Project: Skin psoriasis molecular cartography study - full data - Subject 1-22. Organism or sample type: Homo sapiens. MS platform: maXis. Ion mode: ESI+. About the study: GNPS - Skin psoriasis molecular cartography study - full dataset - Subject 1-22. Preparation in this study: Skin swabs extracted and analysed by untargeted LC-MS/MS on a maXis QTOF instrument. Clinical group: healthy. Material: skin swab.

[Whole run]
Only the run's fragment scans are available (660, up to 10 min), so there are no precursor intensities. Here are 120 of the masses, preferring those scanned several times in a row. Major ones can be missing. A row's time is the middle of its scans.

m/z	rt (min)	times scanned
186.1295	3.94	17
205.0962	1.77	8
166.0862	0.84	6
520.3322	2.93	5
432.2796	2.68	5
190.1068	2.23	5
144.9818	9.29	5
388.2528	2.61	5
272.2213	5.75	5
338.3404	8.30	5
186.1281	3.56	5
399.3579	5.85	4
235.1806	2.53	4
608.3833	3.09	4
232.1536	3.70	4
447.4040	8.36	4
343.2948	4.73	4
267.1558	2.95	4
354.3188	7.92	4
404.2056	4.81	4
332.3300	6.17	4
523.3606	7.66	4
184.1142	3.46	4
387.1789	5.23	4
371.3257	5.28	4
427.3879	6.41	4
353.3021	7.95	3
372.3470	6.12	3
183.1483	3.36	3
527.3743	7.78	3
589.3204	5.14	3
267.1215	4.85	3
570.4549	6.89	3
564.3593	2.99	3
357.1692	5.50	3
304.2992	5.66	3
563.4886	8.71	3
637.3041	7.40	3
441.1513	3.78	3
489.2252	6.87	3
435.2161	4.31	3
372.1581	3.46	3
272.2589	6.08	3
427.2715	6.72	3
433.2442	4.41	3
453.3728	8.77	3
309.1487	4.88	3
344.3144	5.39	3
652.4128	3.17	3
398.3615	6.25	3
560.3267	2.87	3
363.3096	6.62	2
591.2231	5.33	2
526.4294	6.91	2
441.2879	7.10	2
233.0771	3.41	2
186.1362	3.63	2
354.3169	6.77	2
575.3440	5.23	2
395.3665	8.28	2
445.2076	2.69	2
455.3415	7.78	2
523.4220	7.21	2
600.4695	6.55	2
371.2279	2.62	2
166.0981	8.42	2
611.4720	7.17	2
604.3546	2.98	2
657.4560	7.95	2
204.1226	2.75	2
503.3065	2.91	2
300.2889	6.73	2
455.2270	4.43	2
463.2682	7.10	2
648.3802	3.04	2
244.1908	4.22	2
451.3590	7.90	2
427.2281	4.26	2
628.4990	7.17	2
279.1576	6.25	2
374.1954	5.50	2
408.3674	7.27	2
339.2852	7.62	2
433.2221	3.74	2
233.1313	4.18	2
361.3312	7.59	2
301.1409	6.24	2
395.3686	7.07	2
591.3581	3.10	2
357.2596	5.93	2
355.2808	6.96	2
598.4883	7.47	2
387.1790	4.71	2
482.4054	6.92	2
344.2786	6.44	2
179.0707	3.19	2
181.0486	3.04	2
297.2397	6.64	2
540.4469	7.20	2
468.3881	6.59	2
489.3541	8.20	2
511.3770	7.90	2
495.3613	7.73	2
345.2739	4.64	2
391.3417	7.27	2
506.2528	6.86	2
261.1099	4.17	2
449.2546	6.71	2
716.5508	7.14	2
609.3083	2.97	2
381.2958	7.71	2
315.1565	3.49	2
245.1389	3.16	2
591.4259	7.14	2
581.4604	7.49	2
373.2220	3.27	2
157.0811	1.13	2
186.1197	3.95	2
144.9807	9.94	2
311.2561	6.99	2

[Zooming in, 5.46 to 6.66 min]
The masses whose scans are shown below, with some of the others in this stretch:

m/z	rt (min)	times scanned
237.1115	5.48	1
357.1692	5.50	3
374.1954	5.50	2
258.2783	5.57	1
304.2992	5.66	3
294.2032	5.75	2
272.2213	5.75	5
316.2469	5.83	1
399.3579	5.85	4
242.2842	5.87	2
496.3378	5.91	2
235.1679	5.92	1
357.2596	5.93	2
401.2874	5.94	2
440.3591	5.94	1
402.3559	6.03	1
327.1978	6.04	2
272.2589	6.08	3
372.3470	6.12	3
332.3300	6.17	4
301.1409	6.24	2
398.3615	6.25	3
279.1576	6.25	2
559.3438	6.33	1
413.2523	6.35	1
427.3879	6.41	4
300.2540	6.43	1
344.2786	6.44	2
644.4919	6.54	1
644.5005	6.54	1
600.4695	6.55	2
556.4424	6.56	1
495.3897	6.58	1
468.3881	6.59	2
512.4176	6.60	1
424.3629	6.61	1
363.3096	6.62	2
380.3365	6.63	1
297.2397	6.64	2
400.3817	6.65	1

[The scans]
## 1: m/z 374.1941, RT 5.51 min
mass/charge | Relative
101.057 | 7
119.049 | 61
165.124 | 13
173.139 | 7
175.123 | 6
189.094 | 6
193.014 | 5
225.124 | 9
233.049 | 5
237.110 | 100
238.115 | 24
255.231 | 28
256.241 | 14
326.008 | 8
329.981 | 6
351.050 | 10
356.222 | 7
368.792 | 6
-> Tentative composition C21H28NO5+. Another ion of the same compound would help confirm this. Confidence 0.58.
Peak assignments: 119.049 = C8H7O+ | 193.014 = C9H5O5+ loss of C12H23N | 237.110 = C13H17O4+ loss of C8H11NO

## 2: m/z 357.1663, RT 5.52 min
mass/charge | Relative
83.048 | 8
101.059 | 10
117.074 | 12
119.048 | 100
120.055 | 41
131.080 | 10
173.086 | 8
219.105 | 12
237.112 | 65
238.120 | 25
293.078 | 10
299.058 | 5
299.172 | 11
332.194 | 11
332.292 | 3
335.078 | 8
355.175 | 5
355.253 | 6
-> Tentative composition C21H25O5+. A better scan would help confirm this. Some main peaks are unassigned, so the spectrum may be mixed.

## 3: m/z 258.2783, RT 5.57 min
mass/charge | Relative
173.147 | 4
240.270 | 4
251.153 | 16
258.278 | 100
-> Tentative composition C16H36NO+.

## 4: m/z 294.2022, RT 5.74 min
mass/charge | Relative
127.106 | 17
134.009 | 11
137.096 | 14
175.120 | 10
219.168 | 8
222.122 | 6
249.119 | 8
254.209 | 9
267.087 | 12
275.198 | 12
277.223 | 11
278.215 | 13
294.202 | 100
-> Tentative composition C15H29NNaO3+. Another ion of the same compound would help confirm this.

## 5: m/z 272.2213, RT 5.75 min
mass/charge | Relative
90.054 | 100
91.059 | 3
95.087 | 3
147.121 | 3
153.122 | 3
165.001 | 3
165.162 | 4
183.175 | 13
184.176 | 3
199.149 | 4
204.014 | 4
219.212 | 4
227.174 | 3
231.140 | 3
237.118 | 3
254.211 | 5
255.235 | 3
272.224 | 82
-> Likely formula C15H29NO3 ([M+H]+, ion C15H30NO3+). Confidence 0.75. Likely class: Carboxylic acids and derivatives. A better scan would help confirm this.
Peak assignments: 90.054 = C3H8NO2+ loss of C12H22O | 183.175 = C12H23O+ loss of C3H7NO2 | 254.211 = C15H28NO2+ loss of H2O | 272.224 = precursor

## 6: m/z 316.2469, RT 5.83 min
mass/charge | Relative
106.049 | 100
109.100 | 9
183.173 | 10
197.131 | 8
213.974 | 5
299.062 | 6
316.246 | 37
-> Ion formula C17H34NO4+; adduct and structure open. Confidence 0.91. Likely class: Carboxylic acids and derivatives.
Peak assignments: 106.049 = C3H8NO3+ | 183.173 = C12H23O+ loss of C5H11NO3 | 316.246 = precursor

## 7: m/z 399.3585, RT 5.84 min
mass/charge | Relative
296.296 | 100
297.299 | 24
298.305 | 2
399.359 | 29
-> [M+H]+ of C23H46N2O3; probably pendecamaine, CCCCCCCCCCCCCCCC(=O)NCCC[N+](C)(C)CC(=O)[O-] or a near isomer. Confidence 0.80. Likely class: Carboxylic acids and derivatives.
Peak assignments: 296.296 = C19H38NO+ loss of C4H9NO2 | 399.359 = precursor

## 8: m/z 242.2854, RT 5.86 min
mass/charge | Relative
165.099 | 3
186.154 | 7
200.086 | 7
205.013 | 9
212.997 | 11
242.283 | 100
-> Tentative composition C16H36N+.

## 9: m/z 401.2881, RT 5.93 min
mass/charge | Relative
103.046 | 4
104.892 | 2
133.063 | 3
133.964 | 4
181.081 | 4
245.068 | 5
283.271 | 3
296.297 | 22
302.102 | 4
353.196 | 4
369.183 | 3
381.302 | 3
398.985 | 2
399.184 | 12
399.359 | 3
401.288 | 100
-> Tentative composition C20H42NaO6+. Another ion of the same compound would help confirm this.

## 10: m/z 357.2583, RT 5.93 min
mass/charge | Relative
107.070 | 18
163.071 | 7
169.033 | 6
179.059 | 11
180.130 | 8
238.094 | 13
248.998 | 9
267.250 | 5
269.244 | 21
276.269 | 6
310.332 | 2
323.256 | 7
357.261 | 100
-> Tentative composition C18H38NaO5+. Another ion of the same compound would help confirm this.

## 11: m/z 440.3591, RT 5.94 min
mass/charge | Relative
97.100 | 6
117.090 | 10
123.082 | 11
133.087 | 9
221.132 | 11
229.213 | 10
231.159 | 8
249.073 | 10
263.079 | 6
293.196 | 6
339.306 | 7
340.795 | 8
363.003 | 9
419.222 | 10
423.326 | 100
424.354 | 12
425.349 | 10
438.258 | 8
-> Ion formula C22H50NO7+; adduct and structure open. A better scan would help confirm this.

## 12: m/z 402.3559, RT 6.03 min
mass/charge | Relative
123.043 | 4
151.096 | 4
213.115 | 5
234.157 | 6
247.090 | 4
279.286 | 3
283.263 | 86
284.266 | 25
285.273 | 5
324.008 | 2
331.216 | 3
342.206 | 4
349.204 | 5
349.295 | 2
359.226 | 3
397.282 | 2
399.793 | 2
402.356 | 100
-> Tentative composition C23H48NO4+. A better scan would help confirm this. Confidence 0.87.
Peak assignments: 123.043 = C7H7O2+ | 151.096 = C6H15O4+ | 283.263 = C18H35O2+ loss of C5H13NO2 | 402.356 = precursor

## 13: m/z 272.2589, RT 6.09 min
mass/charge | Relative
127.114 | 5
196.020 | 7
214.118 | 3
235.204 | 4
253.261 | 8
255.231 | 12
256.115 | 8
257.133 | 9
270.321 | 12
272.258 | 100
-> Ion formula C16H34NO2+; adduct and structure open.

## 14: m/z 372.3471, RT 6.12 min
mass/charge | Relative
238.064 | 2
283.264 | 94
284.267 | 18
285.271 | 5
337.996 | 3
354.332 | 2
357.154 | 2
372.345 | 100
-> Ion formula C22H46NO3+; adduct and structure open. A better scan would help confirm this. Confidence 0.97.
Peak assignments: 283.264 = C18H35O2+ loss of C4H11NO | 372.345 = precursor

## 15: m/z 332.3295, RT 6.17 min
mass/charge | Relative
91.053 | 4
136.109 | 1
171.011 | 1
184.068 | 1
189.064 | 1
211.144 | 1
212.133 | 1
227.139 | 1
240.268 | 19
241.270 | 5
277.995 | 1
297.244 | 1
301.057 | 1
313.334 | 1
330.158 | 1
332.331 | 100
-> [M]+ of C23H42N; a weak lead is Benzyl-dimethyl-tetradecylammonium, CCCCCCCCCCCCCC[N+](C)(C)Cc1ccccc1 or something close to it. Confidence 0.58. Likely class: Benzene and substituted derivatives. A better scan would help confirm this.
Peak assignments: 91.053 = C7H7+ | 240.268 = C16H34N+ loss of C7H8 | 332.331 = precursor

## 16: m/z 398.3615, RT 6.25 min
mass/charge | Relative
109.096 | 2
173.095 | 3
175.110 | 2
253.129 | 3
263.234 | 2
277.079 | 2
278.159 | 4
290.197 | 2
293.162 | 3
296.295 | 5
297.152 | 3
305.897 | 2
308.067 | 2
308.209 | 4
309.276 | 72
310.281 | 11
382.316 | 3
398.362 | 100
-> Ion formula C24H48NO3+; adduct and structure open. A better scan would help confirm this. Confidence 0.91.
Peak assignments: 296.295 = C19H38NO+ loss of C5H10O2 | 309.276 = C20H37O2+ loss of C4H11NO | 398.362 = precursor

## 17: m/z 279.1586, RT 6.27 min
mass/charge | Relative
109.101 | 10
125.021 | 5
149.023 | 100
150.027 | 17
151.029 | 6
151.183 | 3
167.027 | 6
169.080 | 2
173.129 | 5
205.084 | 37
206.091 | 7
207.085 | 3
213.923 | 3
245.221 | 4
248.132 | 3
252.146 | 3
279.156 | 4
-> Likely formula C16H22O4 ([M+H]+, ion C16H23O4+). Confidence 0.89. Likely class: Benzene and substituted derivatives. A better scan would help confirm this.
Possible structures for C16H22O4 [M+H]+ (probability): 0.23 Dibutyl phthalate, CCCCOC(=O)c1ccccc1C(=O)OCCCC | 0.04 Diisobutyl phthalate, CC(C)COC(=O)c1ccccc1C(=O)OCC(C)C | 0.04 Butyl isobutyl phthalate, CCCCOC(=O)c1ccccc1C(=O)OCC(C)C | 0.04 Octyl hydrogen phthalate, CCCCCCCCOC(=O)c1ccccc1C(=O)O | 0.65 not listed
Peak assignments: 109.101 = C8H13+ loss of C8H10O4 | 149.023 = C8H5O3+ loss of C8H18O | 205.084 = C12H13O3+ loss of C4H10O | 279.156 = precursor

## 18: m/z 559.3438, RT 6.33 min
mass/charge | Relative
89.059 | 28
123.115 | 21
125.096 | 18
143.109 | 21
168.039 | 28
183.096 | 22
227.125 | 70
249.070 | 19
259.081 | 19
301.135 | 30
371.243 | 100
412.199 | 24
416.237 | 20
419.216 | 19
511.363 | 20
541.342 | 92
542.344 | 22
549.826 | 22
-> Tentative composition C29H51O10+. A better scan would help confirm this. Some main peaks are unassigned, so the spectrum may be mixed.

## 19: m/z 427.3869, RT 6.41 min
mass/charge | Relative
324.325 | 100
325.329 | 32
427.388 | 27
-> [M+H]+ of C25H50N2O3; a weak lead is carboxymethyl-dimethyl-[3-(octadecanoylamino)propyl]azanium, CCCCCCCCCCCCCCCCCC(=O)NCCC[N+](C)(C)CC(=O)[O-] or something close to it. Confidence 0.69.
Peak assignments: 324.325 = C21H42NO+ loss of C4H9NO2 | 427.388 = precursor

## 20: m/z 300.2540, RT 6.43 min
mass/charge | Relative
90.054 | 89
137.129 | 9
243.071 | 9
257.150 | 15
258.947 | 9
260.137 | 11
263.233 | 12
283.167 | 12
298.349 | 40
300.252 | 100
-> Tentative composition C17H34NO3+.

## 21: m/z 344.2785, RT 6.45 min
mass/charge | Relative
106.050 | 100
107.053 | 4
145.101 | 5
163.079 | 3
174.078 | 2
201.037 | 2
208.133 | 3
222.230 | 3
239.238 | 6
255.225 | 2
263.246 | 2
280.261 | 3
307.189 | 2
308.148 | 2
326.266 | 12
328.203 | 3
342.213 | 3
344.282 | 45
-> Ion formula C19H38NO4+; adduct and structure open. Confidence 1.00. Likely class: Carboxylic acids and derivatives.
Peak assignments: 106.050 = C3H8NO3+ | 145.101 = C11H13+ | 239.238 = C16H31O+ loss of C3H7NO3 | 326.266 = C19H36NO3+ loss of H2O | 344.282 = precursor

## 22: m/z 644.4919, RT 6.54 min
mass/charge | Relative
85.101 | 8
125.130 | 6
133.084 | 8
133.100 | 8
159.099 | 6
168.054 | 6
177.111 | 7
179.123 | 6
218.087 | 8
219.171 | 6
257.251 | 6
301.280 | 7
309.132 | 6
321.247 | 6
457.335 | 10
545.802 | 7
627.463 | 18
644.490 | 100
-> Tentative composition C32H70NO11+. A better scan would help confirm this.

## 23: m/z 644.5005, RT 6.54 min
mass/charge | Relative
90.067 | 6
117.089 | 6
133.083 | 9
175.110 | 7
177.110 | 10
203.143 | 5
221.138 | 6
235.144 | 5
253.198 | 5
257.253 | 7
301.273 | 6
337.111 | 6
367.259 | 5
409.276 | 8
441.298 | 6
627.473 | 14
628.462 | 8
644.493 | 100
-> Mass differences fit NH3 to 627.473.

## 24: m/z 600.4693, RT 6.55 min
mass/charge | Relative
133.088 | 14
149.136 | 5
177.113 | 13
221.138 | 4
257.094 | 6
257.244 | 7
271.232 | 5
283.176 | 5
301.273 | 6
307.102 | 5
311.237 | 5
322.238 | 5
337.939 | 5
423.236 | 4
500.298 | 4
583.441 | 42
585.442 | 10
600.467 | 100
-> Tentative composition C30H66NO10+. Confidence 0.90. Likely class: Organooxygen compounds.
Peak assignments: 177.113 = C8H17O4+ | 221.138 = C10H21O5+ | 283.176 = C12H27O7+ | 301.273 = C18H37O3+ | 311.237 = C22H31O+ | 322.238 = C19H32NO3+ | 583.441 = C30H63O10+ loss of NH3 | 600.467 = precursor

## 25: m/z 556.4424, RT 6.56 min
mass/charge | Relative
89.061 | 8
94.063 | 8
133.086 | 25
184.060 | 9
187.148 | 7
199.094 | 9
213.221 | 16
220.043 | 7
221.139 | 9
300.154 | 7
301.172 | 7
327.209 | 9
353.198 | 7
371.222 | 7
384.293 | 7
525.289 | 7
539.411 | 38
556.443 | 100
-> Tentative composition C28H62NO9+. Confidence 0.90.
Peak assignments: 133.086 = C6H13O3+ | 184.060 = C8H10NO4+ | 187.148 = C14H19+ | 213.221 = C14H29O+ | 221.139 = C10H21O5+ | 539.411 = C28H59O9+ loss of NH3 | 556.443 = precursor

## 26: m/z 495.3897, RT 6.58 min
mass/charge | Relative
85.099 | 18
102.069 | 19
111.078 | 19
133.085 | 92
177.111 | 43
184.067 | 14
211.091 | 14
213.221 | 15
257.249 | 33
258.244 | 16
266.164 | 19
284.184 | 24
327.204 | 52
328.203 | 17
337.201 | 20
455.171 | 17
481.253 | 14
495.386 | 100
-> Likely formula C26H54O8 ([M+H]+, ion C26H55O8+).

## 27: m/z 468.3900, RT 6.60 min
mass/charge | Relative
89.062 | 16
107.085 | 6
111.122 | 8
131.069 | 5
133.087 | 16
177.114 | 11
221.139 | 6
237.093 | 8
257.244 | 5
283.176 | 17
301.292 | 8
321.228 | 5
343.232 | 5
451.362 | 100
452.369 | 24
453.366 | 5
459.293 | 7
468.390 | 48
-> Likely formula C24H50O7 ([M+NH4]+, ion C24H54NO7+). A better scan would help confirm this. Confidence 0.70.
Possible structures for C24H50O7 [M+NH4]+ (probability): 0.24 Hexaethylene glycol monododecyl ether, CCCCCCCCCCCCOCCOCCOCCOCCOCCOCCO | 0.76 not listed
Peak assignments: 107.085 = C8H11+ | 131.069 = C6H11O3+ | 283.176 = C12H27O7+ loss of C12H27N | 451.362 = C24H51O7+ loss of NH3 | 468.390 = precursor

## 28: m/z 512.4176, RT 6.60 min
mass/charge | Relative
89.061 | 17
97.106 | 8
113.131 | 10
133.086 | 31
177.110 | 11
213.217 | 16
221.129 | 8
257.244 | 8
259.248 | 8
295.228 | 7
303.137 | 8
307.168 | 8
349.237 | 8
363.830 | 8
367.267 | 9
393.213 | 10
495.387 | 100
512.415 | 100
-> Comes out with scan 26, and together they fit one molecule, C26H54O8, as [M+H]+ there and [M+NH4]+ here. [M+NH4]+ of C26H54O8; a weak lead is Dodecylheptaglycol, CCCCCCCCCCCCOCCOCCOCCOCCOCCOCCOCCO or something close to it. Confidence 0.61. Likely class: Organooxygen compounds. A better scan would help confirm this.
Peak assignments: 89.061 = C4H9O2+ | 133.086 = C6H13O3+ | 367.267 = C18H39O7+ loss of C8H19NO | 495.387 = C26H55O8+ loss of NH3 | 512.415 = precursor

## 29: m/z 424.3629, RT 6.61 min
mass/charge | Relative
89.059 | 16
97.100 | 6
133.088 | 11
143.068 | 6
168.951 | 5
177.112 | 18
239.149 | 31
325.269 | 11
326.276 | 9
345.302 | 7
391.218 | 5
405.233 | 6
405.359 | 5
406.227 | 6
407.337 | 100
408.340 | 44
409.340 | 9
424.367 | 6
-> [M+NH4]+ of C22H46O6; probably Laureth-5, CCCCCCCCCCCCOCCOCCOCCOCCOCCO or a near isomer. Confidence 0.79.
Peak assignments: 97.100 = C7H13+ | 239.149 = C10H23O6+ loss of C12H27N | 345.302 = C20H41O4+ | 407.337 = C22H47O6+ loss of NH3 | 424.367 = precursor

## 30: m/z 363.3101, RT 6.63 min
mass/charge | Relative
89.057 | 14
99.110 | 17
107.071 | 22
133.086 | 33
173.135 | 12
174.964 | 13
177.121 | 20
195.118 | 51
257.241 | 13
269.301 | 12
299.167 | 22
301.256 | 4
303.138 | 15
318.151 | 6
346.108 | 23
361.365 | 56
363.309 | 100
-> Tentative composition C20H43O5+.

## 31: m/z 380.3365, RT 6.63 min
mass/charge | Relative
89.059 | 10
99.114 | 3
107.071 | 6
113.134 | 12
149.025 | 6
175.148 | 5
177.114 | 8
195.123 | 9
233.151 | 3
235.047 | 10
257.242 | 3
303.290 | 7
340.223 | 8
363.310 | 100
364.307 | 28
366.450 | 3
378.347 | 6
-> Tentative composition C20H46NO5+. Confidence 0.81.
Peak assignments: 107.071 = C4H11O3+ | 113.134 = C8H17+ | 175.148 = C13H19+ | 195.123 = C8H19O5+ loss of C12H27N | 303.290 = C18H39O3+ loss of C2H7NO2 | 363.310 = C20H43O5+ loss of NH3 | 364.307 = C19H42NO5+ loss of CH4

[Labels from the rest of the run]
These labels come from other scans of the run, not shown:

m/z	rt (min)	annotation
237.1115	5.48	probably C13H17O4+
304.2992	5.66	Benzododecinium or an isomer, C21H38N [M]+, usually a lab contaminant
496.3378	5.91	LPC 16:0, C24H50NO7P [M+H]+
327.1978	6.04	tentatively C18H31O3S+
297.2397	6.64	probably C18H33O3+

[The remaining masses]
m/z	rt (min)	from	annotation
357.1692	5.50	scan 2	tentatively C21H25O5+ (the spectrum may be mixed)
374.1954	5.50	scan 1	tentatively C21H28NO5+
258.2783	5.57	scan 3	tentatively C16H36NO+
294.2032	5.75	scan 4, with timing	probably [M+Na]+ of the molecule that gives 272.2213 (C15H29NO3)
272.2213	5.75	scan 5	probably C15H29NO3 [M+H]+
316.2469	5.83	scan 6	C17H34NO4+
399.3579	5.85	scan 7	likely pendecamaine or an isomer, C23H46N2O3 [M+H]+, usually a lab contaminant
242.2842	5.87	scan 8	tentatively C16H36N+
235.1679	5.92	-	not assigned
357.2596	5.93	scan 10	tentatively C18H38NaO5+
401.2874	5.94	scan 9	tentatively C20H42NaO6+
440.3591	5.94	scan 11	probably C22H50NO7+
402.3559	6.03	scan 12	tentatively C23H48NO4+
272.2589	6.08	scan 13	probably C16H34NO2+
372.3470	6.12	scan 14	probably C22H46NO3+
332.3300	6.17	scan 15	tentatively Benzyl-dimethyl-tetradecylammonium or an isomer, C23H42N [M]+, usually a lab contaminant
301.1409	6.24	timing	probably [M+Na]+ of the molecule that gives 279.1576 (C16H22O4)
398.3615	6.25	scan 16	probably C24H48NO3+
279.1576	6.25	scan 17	probably C16H22O4 [M+H]+
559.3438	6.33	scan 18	tentatively C29H51O10+ (the spectrum may be mixed)
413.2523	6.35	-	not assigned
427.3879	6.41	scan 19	tentatively carboxymethyl-dimethyl-[3-(octadecanoylamino)propyl]azanium or an isomer, C25H50N2O3 [M+H]+, usually a lab contaminant
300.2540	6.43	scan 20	tentatively C17H34NO3+
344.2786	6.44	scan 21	C19H38NO4+
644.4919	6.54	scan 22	tentatively C32H70NO11+, in a PEG-type series, so probably a contaminant
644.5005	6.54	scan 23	not assigned
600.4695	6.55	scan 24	tentatively C30H66NO10+, in a PEG-type series, so probably a contaminant
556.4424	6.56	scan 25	tentatively C28H62NO9+, in a PEG-type series, so probably a contaminant
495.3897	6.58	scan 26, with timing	probably [M+H]+ of the molecule that gives 512.4176 (tentatively Dodecylheptaglycol or an isomer), usually a lab contaminant
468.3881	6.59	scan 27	probably C24H50O7 [M+NH4]+, in a PEG-type series, so probably a contaminant
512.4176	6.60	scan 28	tentatively Dodecylheptaglycol or an isomer, C26H54O8 [M+NH4]+, usually a lab contaminant
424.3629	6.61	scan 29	likely Laureth-5 or an isomer, C22H46O6 [M+NH4]+, usually a lab contaminant
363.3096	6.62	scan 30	tentatively C20H43O5+
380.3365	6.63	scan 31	tentatively C20H46NO5+, in a PEG-type series, so probably a contaminant
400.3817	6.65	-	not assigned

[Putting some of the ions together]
- At 5.75 min, 2 masses probably come from one molecule, C15H29NO3: 272.2213 [M+H]+ and 294.2032 [M+Na]+.
- At 6.25 min, 2 masses probably come from one molecule, C16H22O4: 279.1576 [M+H]+ and 301.1409 [M+Na]+.
- At 6.60 min, 2 masses probably come from one molecule, tentatively Dodecylheptaglycol or an isomer (C26H54O8), usually a lab contaminant: 512.4176 [M+NH4]+ and 495.3897 [M+H]+.